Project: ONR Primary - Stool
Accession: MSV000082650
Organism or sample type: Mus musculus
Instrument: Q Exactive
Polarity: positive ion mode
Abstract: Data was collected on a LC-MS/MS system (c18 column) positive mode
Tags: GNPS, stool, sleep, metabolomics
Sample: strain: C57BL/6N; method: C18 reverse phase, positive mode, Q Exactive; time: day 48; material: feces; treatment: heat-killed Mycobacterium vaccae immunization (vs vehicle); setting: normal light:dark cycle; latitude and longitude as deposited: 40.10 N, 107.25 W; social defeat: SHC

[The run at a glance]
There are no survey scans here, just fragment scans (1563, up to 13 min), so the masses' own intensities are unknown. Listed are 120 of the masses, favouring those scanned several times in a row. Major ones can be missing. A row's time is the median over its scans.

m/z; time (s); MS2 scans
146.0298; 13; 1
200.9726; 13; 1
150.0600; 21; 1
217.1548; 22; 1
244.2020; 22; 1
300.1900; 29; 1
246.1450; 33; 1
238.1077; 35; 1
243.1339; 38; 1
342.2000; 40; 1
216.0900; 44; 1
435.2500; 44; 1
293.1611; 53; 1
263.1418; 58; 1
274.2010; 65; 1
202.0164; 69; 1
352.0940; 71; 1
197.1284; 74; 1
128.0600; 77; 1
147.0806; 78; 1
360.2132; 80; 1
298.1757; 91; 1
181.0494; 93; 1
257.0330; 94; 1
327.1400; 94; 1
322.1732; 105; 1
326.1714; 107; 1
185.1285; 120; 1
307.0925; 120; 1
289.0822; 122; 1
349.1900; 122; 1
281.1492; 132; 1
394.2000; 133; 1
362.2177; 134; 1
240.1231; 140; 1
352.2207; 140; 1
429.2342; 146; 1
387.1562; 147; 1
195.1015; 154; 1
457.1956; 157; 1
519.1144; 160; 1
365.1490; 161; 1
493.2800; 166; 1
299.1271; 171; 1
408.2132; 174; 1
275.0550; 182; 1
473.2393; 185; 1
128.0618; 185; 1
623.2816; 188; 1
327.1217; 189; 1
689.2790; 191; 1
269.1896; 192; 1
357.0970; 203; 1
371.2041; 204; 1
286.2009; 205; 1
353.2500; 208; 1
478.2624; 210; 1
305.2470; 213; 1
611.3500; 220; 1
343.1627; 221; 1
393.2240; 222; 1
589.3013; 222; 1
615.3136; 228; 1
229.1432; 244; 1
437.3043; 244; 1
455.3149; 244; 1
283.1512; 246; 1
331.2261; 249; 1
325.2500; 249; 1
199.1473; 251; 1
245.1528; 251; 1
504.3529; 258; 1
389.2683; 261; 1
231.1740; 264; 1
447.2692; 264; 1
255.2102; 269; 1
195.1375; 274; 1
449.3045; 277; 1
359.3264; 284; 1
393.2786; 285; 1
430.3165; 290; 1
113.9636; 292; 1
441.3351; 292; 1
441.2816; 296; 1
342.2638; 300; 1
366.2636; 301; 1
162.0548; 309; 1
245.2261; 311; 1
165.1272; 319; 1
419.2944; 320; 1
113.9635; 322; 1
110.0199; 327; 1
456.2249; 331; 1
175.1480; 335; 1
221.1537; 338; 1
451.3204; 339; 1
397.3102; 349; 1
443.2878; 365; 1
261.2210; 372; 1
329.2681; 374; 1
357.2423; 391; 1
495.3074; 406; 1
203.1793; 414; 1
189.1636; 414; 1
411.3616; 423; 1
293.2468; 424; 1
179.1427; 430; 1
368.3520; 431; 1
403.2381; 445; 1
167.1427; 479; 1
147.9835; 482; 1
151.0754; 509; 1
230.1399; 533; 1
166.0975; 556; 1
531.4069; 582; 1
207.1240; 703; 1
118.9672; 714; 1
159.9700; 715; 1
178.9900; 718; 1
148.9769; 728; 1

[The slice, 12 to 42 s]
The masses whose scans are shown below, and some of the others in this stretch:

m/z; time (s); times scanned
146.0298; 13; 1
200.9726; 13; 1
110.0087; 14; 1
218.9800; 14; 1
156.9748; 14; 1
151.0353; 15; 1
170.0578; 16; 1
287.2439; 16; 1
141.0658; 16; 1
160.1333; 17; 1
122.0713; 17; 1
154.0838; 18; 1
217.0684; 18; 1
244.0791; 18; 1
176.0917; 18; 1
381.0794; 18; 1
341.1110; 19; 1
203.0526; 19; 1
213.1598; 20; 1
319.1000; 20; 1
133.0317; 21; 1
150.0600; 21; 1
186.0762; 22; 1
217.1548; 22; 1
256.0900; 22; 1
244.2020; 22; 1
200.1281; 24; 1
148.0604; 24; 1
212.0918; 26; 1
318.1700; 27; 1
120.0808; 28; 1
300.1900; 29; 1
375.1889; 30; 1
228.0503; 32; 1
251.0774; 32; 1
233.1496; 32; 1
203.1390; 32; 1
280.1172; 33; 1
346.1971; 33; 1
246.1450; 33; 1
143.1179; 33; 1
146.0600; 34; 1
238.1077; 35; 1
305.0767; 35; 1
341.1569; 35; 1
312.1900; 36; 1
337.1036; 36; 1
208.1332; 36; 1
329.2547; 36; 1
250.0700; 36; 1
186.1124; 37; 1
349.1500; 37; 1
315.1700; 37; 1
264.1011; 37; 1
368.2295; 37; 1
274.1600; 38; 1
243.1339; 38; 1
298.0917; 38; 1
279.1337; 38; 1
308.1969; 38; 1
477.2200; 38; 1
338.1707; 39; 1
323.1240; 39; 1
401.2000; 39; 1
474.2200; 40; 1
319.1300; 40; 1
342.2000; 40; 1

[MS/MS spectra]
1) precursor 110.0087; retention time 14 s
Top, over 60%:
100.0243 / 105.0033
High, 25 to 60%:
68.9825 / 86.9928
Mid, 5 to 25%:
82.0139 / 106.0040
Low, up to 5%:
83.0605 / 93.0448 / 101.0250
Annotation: Reads as magnesium adduct ion (MgC3H4NO2+).

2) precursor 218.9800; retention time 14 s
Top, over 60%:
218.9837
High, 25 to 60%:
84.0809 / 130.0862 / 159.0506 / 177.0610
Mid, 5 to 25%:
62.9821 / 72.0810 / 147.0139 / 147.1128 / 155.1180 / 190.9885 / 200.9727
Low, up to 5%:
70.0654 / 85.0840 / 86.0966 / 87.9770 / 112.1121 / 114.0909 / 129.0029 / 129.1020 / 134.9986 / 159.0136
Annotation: Reads as inorganic or metal-containing ion. This scan alone may not settle the call.

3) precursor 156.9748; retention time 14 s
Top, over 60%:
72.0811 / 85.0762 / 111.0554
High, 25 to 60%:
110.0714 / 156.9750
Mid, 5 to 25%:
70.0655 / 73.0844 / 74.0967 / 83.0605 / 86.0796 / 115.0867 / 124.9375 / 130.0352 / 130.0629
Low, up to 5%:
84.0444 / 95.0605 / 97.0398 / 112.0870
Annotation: No annotation.

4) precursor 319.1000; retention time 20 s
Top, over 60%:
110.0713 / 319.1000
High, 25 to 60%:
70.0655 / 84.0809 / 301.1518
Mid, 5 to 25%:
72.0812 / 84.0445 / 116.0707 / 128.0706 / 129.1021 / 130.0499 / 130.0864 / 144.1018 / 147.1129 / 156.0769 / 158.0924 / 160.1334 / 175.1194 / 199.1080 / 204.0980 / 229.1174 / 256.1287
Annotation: Fragments with one fitting formula: 130.0864 C6H12NO2+, 116.0707 C5H10NO2+, 110.0713 C5H8N3+, 84.0809 C5H10N+, 70.0655 C4H8N+. Possible markers: 110.0713 (histidine immonium), 84.0809 (lysine or pipecolate immonium), 70.0655 (proline immonium).

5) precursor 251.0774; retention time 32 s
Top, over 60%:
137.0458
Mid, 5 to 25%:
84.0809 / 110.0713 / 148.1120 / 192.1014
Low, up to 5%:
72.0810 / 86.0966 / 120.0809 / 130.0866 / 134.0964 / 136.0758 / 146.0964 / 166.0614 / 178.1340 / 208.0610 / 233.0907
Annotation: Assigned ions: 166.0614 C7H8N3O2+, 137.0458 C5H5N4O+, 110.0713 C5H8N3+. The ion is C10H11N4O4+.

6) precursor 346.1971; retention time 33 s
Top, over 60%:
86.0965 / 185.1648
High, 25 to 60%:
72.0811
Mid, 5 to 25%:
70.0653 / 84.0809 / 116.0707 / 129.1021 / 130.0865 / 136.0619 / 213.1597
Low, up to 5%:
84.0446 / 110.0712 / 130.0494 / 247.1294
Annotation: Likely formula C15H27N3O6 ([M+H]+, ion C15H28N3O6+). This scan alone may not settle the call.
Possible structures for C15H27N3O6 [M+H]+ (probability):
Val-Leu-Asp, CC(C)CC(NC(=O)C(N)C(C)C)C(=O)NC(CC(=O)O)C(=O)O: 0.06
Val-Ile-Asp, CCC(C)C(NC(=O)C(N)C(C)C)C(=O)NC(CC(=O)O)C(=O)O: 0.04
not listed: 0.90

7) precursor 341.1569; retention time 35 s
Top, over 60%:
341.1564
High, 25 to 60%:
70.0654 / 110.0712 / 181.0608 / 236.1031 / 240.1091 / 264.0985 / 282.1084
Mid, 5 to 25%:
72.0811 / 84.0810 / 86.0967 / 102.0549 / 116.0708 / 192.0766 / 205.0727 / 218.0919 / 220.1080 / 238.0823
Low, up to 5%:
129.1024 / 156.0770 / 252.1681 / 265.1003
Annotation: Fragments with one fitting formula: 110.0712 C5H8N3+, 86.0967 C5H12N+, 84.0810 C5H10N+, 72.0811 C4H10N+, 70.0654 C4H8N+. Possible markers: 110.0712 (histidine immonium), 86.0967 (leucine or isoleucine immonium), 84.0810 (lysine or pipecolate immonium). Ranked ion formulas (unconfirmed): C13H21N6O5+ 0.15.

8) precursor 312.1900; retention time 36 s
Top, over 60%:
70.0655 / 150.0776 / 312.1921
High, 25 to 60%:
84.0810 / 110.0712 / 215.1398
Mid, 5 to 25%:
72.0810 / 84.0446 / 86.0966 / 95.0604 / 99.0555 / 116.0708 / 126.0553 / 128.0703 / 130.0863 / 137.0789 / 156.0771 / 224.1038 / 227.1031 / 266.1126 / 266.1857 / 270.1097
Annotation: Precursor loses CH2O2 to 266.1857. Fragments with one fitting formula: 116.0708 C5H10NO2+, 110.0712 C5H8N3+, 84.0810 C5H10N+, 72.0810 C4H10N+, 70.0655 C4H8N+. Possible markers: 110.0712 (histidine immonium), 84.0810 (lysine or pipecolate immonium), 70.0655 (proline immonium).

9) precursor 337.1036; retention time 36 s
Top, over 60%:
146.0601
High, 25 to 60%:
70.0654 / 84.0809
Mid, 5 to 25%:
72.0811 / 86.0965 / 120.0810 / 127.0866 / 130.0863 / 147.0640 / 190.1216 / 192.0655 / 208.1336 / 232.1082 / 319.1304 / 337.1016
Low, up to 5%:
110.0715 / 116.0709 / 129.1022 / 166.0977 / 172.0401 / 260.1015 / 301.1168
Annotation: Fragments with one fitting formula: 130.0863 C6H12NO2+, 127.0866 C6H11N2O+, 86.0965 C5H12N+, 84.0809 C5H10N+, 70.0654 C4H8N+. Possible markers: 84.0809 (lysine or pipecolate immonium), 70.0654 (proline immonium).

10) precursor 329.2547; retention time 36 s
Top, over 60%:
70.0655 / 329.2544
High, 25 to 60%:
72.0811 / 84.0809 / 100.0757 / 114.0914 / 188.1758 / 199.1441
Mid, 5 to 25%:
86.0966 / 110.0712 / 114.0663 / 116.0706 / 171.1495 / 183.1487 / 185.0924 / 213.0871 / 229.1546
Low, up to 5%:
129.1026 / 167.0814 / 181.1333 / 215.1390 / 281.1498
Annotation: Peaks explained: 114.0914 C6H12NO+, 100.0757 C5H10NO+, 70.0655 C4H8N+. Tentative composition C16H33N4O3+.

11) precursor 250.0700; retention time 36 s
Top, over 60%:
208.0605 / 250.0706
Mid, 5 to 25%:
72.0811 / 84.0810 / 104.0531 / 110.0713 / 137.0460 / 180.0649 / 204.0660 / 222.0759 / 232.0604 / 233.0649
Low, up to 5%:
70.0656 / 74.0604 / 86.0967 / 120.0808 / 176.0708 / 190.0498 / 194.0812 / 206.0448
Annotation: Fragment formulas: 232.0604 C12H10NO4+, 208.0605 C10H10NO4+, 204.0660 C11H10NO3+, 180.0649 C9H10NO3+. Likely formula C12H11NO5 ([M+H]+, ion C12H12NO5+).

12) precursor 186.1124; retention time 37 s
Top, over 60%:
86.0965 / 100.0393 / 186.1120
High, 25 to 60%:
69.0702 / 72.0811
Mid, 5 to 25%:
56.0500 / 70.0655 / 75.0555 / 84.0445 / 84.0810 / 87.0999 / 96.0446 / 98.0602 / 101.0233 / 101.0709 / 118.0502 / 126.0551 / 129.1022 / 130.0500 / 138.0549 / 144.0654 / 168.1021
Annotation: Fragments: 100.0393 C4H6NO2+, 86.0965 C5H12N+, 72.0811 C4H10N+, 69.0702 C5H9+. The ion is C9H16NO3+.

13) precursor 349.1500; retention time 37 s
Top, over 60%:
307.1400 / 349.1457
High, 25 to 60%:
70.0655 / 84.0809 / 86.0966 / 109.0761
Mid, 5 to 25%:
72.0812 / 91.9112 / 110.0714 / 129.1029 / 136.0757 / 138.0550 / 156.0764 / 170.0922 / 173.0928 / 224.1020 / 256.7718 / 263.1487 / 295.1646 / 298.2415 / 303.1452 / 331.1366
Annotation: Precursor loses C2H2O to 307.1400, CH2O2 to 303.1452. Ranked ion formulas (unconfirmed): C16H21N4O5+ 0.72. If right, neutral C16H20N4O5, [M+H]+. Assuming C16H21N4O5+: assigned ions: 307.1400 C14H19N4O4+, 70.0655 C4H8N+.

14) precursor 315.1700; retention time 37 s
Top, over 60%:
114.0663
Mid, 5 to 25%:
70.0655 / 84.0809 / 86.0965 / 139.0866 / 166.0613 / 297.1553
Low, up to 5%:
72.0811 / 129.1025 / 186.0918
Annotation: Tentative composition C18H23N2O3+. The call may need more than this one scan.

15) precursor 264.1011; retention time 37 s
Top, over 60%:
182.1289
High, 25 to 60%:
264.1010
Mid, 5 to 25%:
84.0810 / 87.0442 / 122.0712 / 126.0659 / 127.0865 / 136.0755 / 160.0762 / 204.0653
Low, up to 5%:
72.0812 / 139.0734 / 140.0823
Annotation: Ranked ion formulas (unconfirmed): C9H18N3O4S+ 0.87. If right, neutral C9H17N3O4S, [M+H]+. Assuming C9H18N3O4S+: assigned product ions: 182.1289 C9H16N3O+, 127.0865 C6H11N2O+, 122.0712 C6H8N3+, 84.0810 C5H10N+.

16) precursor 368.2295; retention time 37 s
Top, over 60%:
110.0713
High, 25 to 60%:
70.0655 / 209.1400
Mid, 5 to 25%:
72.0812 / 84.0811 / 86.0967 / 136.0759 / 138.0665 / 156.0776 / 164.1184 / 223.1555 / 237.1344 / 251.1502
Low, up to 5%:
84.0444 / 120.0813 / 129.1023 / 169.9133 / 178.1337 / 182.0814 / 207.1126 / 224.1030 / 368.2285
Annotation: Assigned product ions: 209.1400 C10H17N4O+, 110.0713 C5H8N3+, 70.0655 C4H8N+. Likely formula C17H29N5O4 ([M+H]+, ion C17H30N5O4+).
Possible structures for C17H29N5O4 [M+H]+ (probability):
CCC(C)C(NC(=O)C(NC(=O)C(N)Cc1cnc[nH]1)C(C)C)C(=O)O: 0.17
CC(C)CC(NC(=O)C(NC(=O)C(N)Cc1cnc[nH]1)C(C)C)C(=O)O: 0.06
not listed: 0.77

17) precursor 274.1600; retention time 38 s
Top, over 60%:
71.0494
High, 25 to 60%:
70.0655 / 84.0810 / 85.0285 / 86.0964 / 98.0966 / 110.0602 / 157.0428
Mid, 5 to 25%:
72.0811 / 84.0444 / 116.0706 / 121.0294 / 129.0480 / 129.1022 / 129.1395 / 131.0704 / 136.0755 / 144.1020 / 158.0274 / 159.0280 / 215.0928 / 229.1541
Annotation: Fragments with one fitting formula: 86.0964 C5H12N+, 85.0285 C4H5O2+, 84.0810 C5H10N+, 71.0494 C4H7O+, 70.0655 C4H8N+. Possible markers: 86.0964 (leucine or isoleucine immonium), 84.0810 (lysine or pipecolate immonium), 70.0655 (proline immonium).

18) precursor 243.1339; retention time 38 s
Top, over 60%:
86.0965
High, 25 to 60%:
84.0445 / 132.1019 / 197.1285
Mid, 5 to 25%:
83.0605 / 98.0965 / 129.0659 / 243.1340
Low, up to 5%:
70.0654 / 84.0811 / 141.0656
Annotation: Fragments: 86.0965 C5H12N+, 84.0445 C4H6NO+. The ion is C11H19N2O4+. Class: Carboxylic acids and derivatives.

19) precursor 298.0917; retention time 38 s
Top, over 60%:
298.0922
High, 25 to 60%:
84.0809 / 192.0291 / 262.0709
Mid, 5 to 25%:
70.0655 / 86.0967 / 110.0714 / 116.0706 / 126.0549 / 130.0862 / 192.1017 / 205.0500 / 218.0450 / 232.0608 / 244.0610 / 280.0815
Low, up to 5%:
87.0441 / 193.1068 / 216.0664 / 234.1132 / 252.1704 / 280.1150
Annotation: Peaks explained: 262.0709 C13H12NO5+, 192.0291 C9H6NO4+, 84.0809 C5H10N+. Likely formula C13H15NO7 ([M+H]+, ion C13H16NO7+).

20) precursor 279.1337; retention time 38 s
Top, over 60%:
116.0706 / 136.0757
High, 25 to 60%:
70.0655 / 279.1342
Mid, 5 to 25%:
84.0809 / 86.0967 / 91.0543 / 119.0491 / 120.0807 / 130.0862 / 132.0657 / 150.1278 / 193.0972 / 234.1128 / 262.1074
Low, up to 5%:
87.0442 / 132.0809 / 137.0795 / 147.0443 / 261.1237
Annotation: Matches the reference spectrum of tyrosyl-proline. Formula C14H18N2O4, ion [M+H]+, structure NC(Cc1ccc(O)cc1)C(=O)N1CCCC1C(=O)O. Belongs to Carboxylic acids and derivatives.

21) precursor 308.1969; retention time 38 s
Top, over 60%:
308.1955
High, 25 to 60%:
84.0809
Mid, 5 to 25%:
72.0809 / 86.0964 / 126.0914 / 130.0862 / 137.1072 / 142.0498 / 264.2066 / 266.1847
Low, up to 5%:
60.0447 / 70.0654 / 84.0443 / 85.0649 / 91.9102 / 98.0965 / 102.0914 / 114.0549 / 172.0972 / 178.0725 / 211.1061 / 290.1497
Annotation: Peaks explained: 264.2066 C15H26N3O+, 137.1072 C8H13N2+, 130.0862 C6H12NO2+, 126.0914 C7H12NO+, 84.0809 C5H10N+, 72.0809 C4H10N+. The ion is C16H26N3O3+. Class: Carboxylic acids and derivatives.
Possible structures for C16H25N3O3 [M+H]+ (probability):
CC(=O)NC(CCCCn1c(C)nc2c1CCCC2)C(=O)O (in silico): 0.09
CC(=O)NC(CCCCn1ccnc1C1CCCC1)C(=O)O (in silico): 0.04
not listed: 0.87

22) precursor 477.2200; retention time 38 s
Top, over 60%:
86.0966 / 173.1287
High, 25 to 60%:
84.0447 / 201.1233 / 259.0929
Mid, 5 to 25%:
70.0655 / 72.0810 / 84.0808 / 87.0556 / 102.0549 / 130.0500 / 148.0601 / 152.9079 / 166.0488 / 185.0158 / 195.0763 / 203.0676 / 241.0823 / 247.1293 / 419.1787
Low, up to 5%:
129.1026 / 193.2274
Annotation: Fragments with one fitting formula: 173.1287 C8H17N2O2+, 102.0549 C4H8NO2+, 86.0966 C5H12N+, 84.0808 C5H10N+, 84.0447 C4H6NO+. Possible markers: 86.0966 (leucine or isoleucine immonium), 84.0808 (lysine or pipecolate immonium), 84.0447 (glutamate or glutamine fragment).

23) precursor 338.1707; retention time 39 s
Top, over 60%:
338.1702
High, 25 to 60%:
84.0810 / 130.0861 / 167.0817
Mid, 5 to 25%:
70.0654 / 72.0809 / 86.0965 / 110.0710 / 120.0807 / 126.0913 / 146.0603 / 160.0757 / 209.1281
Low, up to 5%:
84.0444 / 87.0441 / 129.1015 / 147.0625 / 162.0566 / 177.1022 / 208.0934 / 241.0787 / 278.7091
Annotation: Precursor loses C5H7NO3 to 209.1281. Tentative composition C16H24N3O5+. This scan alone may not settle the call.

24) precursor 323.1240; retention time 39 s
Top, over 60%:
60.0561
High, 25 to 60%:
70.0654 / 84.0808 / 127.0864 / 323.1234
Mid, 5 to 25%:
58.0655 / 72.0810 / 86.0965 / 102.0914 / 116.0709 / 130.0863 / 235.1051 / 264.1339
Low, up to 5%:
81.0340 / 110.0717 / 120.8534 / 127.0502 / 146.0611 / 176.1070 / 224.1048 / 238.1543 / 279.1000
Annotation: Fragments with one fitting formula: 130.0863 C6H12NO2+, 102.0914 C5H12NO+, 84.0808 C5H10N+, 72.0810 C4H10N+, 70.0654 C4H8N+. Possible markers: 84.0808 (lysine or pipecolate immonium), 70.0654 (proline immonium).

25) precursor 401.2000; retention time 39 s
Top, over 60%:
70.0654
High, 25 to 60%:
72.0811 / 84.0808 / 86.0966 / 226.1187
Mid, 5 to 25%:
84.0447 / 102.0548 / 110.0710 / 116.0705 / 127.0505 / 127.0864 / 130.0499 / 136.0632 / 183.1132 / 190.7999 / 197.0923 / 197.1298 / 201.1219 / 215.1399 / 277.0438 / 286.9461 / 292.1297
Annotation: Fragment formulas: 86.0966 C5H12N+, 72.0811 C4H10N+, 70.0654 C4H8N+. Likely formula C17H28N4O7 ([M+H]+, ion C17H29N4O7+).

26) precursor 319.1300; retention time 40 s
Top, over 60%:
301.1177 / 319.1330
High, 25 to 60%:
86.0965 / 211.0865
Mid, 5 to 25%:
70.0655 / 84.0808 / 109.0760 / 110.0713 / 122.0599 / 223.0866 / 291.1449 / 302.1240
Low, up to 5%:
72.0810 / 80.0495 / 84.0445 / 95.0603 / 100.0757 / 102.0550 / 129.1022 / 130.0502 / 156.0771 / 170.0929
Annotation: Fragments with one fitting formula: 110.0713 C5H8N3+, 109.0760 C6H9N2+, 86.0965 C5H12N+, 84.0808 C5H10N+, 70.0655 C4H8N+. Possible markers: 110.0713 (histidine immonium), 86.0965 (leucine or isoleucine immonium), 84.0808 (lysine or pipecolate immonium). Ranked ion formulas (unconfirmed): C16H19N2O5+ 0.20.

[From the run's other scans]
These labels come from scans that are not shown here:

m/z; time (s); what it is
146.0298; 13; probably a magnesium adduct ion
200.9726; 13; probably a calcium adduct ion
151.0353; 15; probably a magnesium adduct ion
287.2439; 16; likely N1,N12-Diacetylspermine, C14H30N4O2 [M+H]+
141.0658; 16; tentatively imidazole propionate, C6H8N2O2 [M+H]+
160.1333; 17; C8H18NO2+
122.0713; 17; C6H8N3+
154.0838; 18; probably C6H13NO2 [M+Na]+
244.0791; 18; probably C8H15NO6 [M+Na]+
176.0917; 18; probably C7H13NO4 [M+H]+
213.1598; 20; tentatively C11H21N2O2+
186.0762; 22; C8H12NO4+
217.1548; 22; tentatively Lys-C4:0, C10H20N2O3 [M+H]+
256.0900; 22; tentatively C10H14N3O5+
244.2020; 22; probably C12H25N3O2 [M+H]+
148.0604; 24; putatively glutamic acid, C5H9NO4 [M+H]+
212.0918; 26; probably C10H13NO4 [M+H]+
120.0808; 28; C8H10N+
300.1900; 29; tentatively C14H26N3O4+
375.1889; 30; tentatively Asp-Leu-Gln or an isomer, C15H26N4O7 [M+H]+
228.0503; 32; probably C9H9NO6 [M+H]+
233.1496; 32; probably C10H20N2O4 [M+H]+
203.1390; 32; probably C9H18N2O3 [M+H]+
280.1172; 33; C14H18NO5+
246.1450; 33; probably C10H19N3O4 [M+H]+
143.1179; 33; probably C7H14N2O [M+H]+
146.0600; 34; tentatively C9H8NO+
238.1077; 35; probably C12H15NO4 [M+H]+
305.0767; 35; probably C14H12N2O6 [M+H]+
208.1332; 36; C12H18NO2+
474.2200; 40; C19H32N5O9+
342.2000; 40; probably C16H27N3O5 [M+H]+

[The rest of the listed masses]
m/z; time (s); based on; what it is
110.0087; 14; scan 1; probably a magnesium adduct ion
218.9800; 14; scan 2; probably an inorganic or metal-containing ion
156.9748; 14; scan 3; unlabelled
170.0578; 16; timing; probably [M+K]+ of the molecule that gives 154.0838 (C6H13NO2)
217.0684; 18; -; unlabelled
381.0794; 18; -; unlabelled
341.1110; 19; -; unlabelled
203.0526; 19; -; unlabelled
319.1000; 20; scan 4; unlabelled
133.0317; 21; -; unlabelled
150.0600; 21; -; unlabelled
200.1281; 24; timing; probably [M+H-NH3]+ of the molecule that gives 217.1548 (tentatively Lys-C4:0)
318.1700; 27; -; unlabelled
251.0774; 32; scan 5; C10H11N4O4+
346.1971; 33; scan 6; probably C15H27N3O6 [M+H]+
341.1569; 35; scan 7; unlabelled
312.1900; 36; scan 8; unlabelled
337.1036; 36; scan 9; unlabelled
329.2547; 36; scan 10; tentatively C16H33N4O3+
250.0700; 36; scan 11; probably C12H11NO5 [M+H]+
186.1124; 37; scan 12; C9H16NO3+
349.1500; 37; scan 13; unlabelled
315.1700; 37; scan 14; tentatively C18H23N2O3+
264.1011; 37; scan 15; unlabelled
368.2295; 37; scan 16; probably C17H29N5O4 [M+H]+
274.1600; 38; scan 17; unlabelled
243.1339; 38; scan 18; C11H19N2O4+
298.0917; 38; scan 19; probably C13H15NO7 [M+H]+
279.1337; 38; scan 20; putatively tyrosyl-proline, C14H18N2O4 [M+H]+
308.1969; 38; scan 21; C16H26N3O3+
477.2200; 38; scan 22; unlabelled
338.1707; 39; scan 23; tentatively C16H24N3O5+
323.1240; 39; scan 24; unlabelled
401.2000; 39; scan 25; probably C17H28N4O7 [M+H]+
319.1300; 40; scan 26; unlabelled

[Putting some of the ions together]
- At 18 s, 2 masses probably come from one molecule, C6H13NO2: 154.0838 [M+Na]+ and 170.0578 [M+K]+.
- At 22 s, 2 masses probably come from one molecule, tentatively Lys-C4:0 (C10H20N2O3): 217.1548 [M+H]+ and 200.1281 [M+H-NH3]+.